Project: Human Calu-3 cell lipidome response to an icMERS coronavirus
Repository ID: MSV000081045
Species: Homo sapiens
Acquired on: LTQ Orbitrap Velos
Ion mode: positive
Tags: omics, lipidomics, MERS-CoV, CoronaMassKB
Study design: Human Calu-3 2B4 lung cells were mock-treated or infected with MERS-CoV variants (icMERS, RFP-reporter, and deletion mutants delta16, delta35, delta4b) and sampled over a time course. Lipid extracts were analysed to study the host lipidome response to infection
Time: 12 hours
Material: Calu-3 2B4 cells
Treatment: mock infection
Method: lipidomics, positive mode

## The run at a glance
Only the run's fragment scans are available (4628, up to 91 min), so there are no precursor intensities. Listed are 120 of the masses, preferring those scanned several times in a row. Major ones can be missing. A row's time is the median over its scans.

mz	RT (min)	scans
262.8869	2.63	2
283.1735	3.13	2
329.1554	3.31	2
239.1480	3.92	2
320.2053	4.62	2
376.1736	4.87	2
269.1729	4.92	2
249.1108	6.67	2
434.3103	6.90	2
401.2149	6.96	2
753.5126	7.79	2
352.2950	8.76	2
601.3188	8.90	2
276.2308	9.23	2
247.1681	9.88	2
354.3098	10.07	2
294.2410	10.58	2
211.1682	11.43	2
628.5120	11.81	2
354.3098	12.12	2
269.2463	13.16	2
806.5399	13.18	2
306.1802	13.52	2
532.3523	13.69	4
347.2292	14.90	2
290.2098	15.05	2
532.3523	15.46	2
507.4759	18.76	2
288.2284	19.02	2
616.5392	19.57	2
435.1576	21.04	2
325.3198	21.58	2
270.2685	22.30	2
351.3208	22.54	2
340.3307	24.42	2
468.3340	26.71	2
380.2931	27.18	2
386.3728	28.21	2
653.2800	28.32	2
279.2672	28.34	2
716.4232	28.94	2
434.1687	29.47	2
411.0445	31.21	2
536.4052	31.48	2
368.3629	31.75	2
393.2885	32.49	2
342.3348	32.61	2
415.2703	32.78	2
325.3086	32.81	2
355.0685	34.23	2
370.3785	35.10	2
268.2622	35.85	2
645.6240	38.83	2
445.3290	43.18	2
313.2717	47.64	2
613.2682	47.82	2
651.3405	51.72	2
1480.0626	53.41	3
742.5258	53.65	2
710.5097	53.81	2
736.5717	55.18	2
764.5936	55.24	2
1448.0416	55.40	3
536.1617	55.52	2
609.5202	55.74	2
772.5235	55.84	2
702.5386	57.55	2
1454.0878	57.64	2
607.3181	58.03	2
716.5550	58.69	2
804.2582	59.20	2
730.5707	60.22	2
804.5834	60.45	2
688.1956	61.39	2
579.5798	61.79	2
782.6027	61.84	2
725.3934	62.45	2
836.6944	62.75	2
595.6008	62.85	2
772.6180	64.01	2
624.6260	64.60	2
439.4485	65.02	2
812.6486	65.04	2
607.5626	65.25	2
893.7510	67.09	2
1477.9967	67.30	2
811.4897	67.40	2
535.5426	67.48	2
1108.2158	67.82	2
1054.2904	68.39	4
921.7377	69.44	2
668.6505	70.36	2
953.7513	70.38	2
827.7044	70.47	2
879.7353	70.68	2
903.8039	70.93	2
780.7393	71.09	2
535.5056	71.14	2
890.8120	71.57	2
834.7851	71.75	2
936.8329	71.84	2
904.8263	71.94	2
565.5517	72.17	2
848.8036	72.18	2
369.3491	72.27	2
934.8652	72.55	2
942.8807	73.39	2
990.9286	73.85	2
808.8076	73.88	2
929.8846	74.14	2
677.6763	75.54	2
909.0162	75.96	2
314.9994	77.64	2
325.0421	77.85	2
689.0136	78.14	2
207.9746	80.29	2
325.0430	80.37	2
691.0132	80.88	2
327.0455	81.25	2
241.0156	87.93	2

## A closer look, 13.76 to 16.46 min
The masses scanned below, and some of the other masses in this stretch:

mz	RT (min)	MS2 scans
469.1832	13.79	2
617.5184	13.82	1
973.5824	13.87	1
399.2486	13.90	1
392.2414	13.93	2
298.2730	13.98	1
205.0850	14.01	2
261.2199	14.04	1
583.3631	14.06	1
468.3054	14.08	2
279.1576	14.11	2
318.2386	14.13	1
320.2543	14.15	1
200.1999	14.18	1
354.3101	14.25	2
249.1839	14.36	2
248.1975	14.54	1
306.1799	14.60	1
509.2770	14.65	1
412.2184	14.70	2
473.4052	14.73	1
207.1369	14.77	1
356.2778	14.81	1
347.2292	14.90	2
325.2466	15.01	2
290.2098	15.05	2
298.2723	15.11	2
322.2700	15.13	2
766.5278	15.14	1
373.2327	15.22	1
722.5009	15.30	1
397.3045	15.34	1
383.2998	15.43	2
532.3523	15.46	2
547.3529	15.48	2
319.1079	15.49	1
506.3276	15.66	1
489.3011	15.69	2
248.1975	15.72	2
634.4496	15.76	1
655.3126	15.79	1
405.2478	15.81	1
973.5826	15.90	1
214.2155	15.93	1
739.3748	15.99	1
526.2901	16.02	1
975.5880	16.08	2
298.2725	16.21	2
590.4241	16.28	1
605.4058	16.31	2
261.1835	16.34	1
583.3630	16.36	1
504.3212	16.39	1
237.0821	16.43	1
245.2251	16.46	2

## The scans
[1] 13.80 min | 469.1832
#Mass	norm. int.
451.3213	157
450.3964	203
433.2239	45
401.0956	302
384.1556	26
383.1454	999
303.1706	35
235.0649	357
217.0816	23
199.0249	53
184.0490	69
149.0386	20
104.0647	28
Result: Best ion formula, uncertain: C26H29O8+. This scan alone may not settle the call. Much of the strong signal is not assigned to this ion.

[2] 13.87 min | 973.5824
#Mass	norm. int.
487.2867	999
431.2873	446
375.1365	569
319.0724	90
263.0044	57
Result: Best ion formula, uncertain: C58H87O8P2+. This scan alone may not settle the call.
Assigned peaks: 319.0724 C16H16O5P+

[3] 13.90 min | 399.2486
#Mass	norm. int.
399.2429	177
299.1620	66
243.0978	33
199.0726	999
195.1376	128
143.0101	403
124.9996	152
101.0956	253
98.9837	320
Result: [M+H]+ of C18H39O7P, probably Tri(butoxyethyl)phosphate, CCCCOCCOP(=O)(OCCOCCCC)OCCOCCCC. Likely class: Organic phosphoric acids and derivatives.
Ranked candidates for C18H39O7P [M+H]+: 89% Tri(butoxyethyl)phosphate, CCCCOCCOP(=O)(OCCOCCCC)OCCOCCCC | 11% none of these
Assigned peaks: 98.9837 H4O4P+ | 101.0956 C6H13O+ from *CCOCCCC | 124.9996 C2H6O4P+ | 143.0101 C2H8O5P+ | 195.1376 C12H19O2+ | 199.0726 C6H16O5P+ | 299.1620 C12H28O6P+ from *OP(=O)(OCCOCCCC)OCCOCCCC

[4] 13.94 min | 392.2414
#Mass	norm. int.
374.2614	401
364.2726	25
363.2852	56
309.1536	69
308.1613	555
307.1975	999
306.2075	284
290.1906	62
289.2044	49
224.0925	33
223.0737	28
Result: Best ion formula, uncertain: C22H34NO5+. Much of the strong signal is not assigned to this ion.

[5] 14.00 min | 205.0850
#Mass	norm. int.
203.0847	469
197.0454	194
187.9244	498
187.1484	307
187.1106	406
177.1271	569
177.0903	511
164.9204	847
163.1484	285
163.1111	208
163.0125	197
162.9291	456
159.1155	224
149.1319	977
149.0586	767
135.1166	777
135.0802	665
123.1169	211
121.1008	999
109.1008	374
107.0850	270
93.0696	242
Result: Best ion formula, uncertain: C12H13O3+. This scan alone may not settle the call.

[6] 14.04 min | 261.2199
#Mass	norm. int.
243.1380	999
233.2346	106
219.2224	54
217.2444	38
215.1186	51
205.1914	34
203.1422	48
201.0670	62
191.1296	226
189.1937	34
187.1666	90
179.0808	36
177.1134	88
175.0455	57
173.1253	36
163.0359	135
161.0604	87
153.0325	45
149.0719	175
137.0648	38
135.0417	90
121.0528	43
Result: The ion is C18H29O+. This scan alone may not settle the call. Much of the strong signal is not assigned to this ion.

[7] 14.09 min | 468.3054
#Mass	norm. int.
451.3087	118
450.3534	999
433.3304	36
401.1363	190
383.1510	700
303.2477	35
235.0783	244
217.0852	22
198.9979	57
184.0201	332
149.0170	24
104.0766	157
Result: The ion is C22H47NO7P+. This scan alone may not settle the call. Much of the strong signal is not assigned to this ion.

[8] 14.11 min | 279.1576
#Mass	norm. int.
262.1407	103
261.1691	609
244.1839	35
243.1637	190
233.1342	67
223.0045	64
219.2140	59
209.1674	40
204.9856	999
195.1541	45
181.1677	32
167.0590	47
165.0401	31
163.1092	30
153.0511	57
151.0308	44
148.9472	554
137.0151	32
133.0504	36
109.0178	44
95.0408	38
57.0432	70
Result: The ion is C16H23O4+. This scan alone may not settle the call. Much of the strong signal is not assigned to this ion.

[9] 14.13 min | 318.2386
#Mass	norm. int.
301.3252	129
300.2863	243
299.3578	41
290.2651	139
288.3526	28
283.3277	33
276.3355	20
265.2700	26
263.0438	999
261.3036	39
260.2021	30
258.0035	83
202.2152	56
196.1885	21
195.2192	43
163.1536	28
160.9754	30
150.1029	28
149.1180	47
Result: The ion is C18H33NNaO2+. This ion alone may not settle the call.

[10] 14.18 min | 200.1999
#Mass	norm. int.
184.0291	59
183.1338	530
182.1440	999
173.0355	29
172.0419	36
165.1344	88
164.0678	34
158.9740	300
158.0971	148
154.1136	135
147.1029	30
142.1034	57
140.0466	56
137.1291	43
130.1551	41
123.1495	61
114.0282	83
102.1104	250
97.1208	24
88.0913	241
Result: Best ion formula, uncertain: C12H26NO+. Much of the strong signal is not assigned to this ion.

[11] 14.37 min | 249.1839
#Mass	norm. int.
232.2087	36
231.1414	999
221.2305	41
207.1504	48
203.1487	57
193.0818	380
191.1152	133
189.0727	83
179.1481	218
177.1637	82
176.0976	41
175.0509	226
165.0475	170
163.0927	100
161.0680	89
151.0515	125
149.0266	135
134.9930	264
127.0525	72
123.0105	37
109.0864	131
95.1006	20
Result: The ion is C16H25O2+. This scan alone may not settle the call. Much of the strong signal is not assigned to this ion.

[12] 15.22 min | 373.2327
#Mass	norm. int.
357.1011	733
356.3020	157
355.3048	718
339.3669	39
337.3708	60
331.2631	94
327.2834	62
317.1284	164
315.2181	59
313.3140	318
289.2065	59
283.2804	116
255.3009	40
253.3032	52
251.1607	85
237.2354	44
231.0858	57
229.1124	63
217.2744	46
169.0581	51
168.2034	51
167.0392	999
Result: Best ion formula, uncertain: C21H34NaO4+. This scan alone may not settle the call. Much of the strong signal is not assigned to this ion.

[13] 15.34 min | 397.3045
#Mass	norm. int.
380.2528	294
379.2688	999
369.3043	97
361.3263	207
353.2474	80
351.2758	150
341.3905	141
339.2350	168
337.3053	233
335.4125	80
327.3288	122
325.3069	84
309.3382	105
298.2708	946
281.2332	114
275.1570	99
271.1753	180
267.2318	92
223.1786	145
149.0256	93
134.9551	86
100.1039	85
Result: Best ion formula, uncertain: C22H41N2O4+. This scan alone may not settle the call.

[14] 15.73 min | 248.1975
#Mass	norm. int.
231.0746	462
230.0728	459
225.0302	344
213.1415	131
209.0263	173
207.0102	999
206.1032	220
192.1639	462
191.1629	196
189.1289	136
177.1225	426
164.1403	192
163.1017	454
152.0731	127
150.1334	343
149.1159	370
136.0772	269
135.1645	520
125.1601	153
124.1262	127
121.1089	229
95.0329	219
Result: Best ion formula, uncertain: C14H27NNaO+. This ion alone may not settle the call. Much of the strong signal is not assigned to this ion.

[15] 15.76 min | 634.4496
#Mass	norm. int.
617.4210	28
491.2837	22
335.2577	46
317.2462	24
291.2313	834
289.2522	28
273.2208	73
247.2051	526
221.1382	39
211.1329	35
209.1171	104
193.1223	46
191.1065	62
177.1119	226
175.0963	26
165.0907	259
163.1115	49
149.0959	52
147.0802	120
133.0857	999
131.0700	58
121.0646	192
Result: [M+NH4]+ of C33H60O10; best candidate, uncertain: Nonoxynol-9, CCCCCCCCCc1ccc(OCCOCCOCCOCCOCCOCCOCCOCCOCCO)cc1. Likely class: Phenol ethers.
Ranked candidates for C33H60O10 [M+NH4]+: 52% Nonoxynol-9, CCCCCCCCCc1ccc(OCCOCCOCCOCCOCCOCCOCCOCCOCCO)cc1 | 7% CCC(C)CCC(CC)c1ccc(OCCOCCOCCOCCOCCOCCOCCOCCOCCO)cc1 | 6% CCC(C)CC(C)(CC)c1ccc(OCCOCCOCCOCCOCCOCCOCCOCCOCCO)cc1 | 5% CCCCCCC(C)(C)c1ccc(OCCOCCOCCOCCOCCOCCOCCOCCOCCO)cc1 | 30% none of these
Assigned peaks: 121.0646 C8H9O+ | 131.0700 C6H11O3+ | 133.0857 C6H13O3+ | 147.0802 C10H11O+ | 149.0959 C10H13O+ | 163.1115 C11H15O+ | 165.0907 C10H13O2+ | 177.1119 C8H17O4+ | 191.1065 C12H15O2+ | 193.1223 C12H17O2+ | 209.1171 C12H17O3+ | 247.2051 C17H27O+ | 273.2208 C19H29O+ | 291.2313 C19H31O2+ | 335.2577 C21H35O3+

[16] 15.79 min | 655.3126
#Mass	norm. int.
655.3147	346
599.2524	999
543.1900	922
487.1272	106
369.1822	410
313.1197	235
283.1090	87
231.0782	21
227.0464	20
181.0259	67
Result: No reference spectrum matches. Formula candidates: C40H44N2NaO5+, score 0.20. Neutral losses: C4H8 to 599.2524.

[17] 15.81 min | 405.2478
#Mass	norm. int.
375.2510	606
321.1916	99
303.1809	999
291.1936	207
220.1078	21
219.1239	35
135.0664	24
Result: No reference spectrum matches. Formula candidates: C21H33N4O4+, score 0.32.

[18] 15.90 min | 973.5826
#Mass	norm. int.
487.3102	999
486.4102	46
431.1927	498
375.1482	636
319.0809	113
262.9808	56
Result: Best ion formula, uncertain: C58H87O8P2+. This scan alone may not settle the call.
Assigned peaks: 375.1482 C17H29O5P2+

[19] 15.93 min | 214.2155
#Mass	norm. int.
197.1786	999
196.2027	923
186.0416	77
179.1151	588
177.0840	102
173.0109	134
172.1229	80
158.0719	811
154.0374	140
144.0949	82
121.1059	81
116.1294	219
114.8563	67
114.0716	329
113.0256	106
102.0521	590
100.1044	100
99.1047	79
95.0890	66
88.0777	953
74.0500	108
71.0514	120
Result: Best ion formula, uncertain: C13H28NO+. Much of the strong signal is not assigned to this ion.

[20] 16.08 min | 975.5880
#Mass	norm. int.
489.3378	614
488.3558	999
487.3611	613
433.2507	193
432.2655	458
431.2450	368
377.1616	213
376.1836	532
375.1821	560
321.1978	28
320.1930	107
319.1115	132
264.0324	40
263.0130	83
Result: Best ion formula, uncertain: C58H87O8P2+. The selected precursor is its M+2 isotope peak.

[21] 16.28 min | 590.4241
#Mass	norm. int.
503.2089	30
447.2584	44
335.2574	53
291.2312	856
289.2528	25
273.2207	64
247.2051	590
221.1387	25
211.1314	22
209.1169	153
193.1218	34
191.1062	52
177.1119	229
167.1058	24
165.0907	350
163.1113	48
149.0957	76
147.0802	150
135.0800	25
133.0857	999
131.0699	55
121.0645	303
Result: Tentatively CCCCCCCCCc1ccc(OCCOCCOCCOCCOCCOCCOCCOCCO)cc1 or a related isomer (C31H56O9, [M+NH4]+).
Ranked candidates for C31H56O9 [M+NH4]+: 32% CCCCCCCCCc1ccc(OCCOCCOCCOCCOCCOCCOCCOCCO)cc1 | 6% CCCCCCC(C)(C)c1ccc(OCCOCCOCCOCCOCCOCCOCCOCCO)cc1 | 4% CCC(C)CCC(CC)c1ccc(OCCOCCOCCOCCOCCOCCOCCOCCO)cc1 | 4% CCCCC(CCCC)c1ccc(OCCOCCOCCOCCOCCOCCOCCOCCO)cc1 | 3% CCCCCC(C)(CC)c1ccc(OCCOCCOCCOCCOCCOCCOCCOCCO)cc1 | 51% none of these
Assigned peaks: 121.0645 C8H9O+ | 131.0699 C6H11O3+ | 147.0802 C10H11O+ | 149.0957 C10H13O+ | 163.1113 C11H15O+ | 165.0907 C10H13O2+ | 191.1062 C12H15O2+ | 209.1169 C12H17O3+ | 247.2051 C17H27O+ | 273.2207 C19H29O+ | 291.2312 C19H31O2+ | 447.2584 C22H39O9+

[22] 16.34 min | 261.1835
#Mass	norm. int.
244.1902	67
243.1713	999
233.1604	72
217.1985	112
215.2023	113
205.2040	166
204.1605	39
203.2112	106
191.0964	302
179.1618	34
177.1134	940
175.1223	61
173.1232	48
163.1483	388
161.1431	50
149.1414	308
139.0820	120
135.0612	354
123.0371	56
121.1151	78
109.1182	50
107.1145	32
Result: The ion is C17H25O2+. This scan alone may not settle the call. Much of the strong signal is not assigned to this ion.

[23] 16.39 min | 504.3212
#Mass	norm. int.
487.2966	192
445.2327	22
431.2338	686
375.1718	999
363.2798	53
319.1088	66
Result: Best ion formula, uncertain: C29H47NO4P+.
Ranked candidates for C29H43O4P [M+NH4]+: 47% CC(C)(C)c1cc2c(c(C(C)(C)C)c1)OP(=O)(O)Oc1c(cc(C(C)(C)C)cc1C(C)(C)C)C2 | 53% none of these
Assigned peaks: 319.1088 C17H20O4P+ | 375.1718 C21H28O4P+ | 431.2338 C25H36O4P+ (loss of C4H11N) | 487.2966 C29H44O4P+ (loss of NH3)

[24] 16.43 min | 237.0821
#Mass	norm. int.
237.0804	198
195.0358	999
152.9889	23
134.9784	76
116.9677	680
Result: Reads as inorganic or metal-containing ion.

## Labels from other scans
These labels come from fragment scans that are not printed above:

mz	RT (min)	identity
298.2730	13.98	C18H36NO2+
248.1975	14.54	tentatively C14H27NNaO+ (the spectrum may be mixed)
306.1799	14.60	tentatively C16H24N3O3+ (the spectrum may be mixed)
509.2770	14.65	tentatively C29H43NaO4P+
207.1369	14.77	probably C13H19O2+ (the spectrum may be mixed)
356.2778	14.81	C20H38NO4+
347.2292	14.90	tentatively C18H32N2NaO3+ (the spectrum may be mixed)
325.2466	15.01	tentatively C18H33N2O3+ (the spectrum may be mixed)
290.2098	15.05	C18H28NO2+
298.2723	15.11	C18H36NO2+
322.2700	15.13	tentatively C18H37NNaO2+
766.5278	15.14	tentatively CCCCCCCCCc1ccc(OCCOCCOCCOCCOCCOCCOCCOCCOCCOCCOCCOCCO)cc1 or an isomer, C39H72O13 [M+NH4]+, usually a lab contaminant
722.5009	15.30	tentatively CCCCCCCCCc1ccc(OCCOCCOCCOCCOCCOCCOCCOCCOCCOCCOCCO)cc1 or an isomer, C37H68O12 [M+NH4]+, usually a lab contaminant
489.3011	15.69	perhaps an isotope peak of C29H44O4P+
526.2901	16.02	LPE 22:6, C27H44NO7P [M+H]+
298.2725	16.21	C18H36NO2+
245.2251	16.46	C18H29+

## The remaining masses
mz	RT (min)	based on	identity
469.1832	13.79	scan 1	tentatively C26H29O8+ (the spectrum may be mixed)
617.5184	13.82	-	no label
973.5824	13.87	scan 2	tentatively C58H87O8P2+
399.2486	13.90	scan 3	likely Tri(butoxyethyl)phosphate, C18H39O7P [M+H]+, usually a lab contaminant
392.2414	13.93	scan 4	tentatively C22H34NO5+ (the spectrum may be mixed)
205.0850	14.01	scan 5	tentatively C12H13O3+
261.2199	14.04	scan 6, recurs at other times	probably C18H29O+ (the spectrum may be mixed) (perhaps background, or a peak's tail)
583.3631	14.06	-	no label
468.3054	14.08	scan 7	probably C22H47NO7P+ (the spectrum may be mixed)
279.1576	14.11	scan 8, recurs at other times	probably C16H23O4+ (the spectrum may be mixed) (perhaps background, or a peak's tail)
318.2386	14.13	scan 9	probably C18H33NNaO2+
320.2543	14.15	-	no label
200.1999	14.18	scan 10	tentatively C12H26NO+ (the spectrum may be mixed)
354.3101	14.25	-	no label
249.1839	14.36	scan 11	probably C16H25O2+ (the spectrum may be mixed)
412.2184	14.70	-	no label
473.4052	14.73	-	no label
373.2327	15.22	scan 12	tentatively C21H34NaO4+ (the spectrum may be mixed)
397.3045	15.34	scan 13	tentatively C22H41N2O4+
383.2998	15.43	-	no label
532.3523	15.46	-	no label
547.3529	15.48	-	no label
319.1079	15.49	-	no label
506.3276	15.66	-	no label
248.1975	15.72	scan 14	tentatively C14H27NNaO+ (the spectrum may be mixed)
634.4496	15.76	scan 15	tentatively Nonoxynol-9, C33H60O10 [M+NH4]+, usually a lab contaminant
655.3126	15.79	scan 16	no label
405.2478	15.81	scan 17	no label
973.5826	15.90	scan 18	tentatively C58H87O8P2+
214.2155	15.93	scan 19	tentatively C13H28NO+ (the spectrum may be mixed)
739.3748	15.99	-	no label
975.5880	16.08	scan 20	perhaps an isotope peak of C58H87O8P2+
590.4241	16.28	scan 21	tentatively CCCCCCCCCc1ccc(OCCOCCOCCOCCOCCOCCOCCOCCO)cc1 or an isomer, C31H56O9 [M+NH4]+, usually a lab contaminant
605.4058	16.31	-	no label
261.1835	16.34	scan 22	probably C17H25O2+ (the spectrum may be mixed)
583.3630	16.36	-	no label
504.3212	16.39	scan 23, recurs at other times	tentatively C29H47NO4P+ (perhaps background, or a peak's tail)
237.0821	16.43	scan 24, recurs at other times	probably an inorganic or metal-containing ion (perhaps background, or a peak's tail)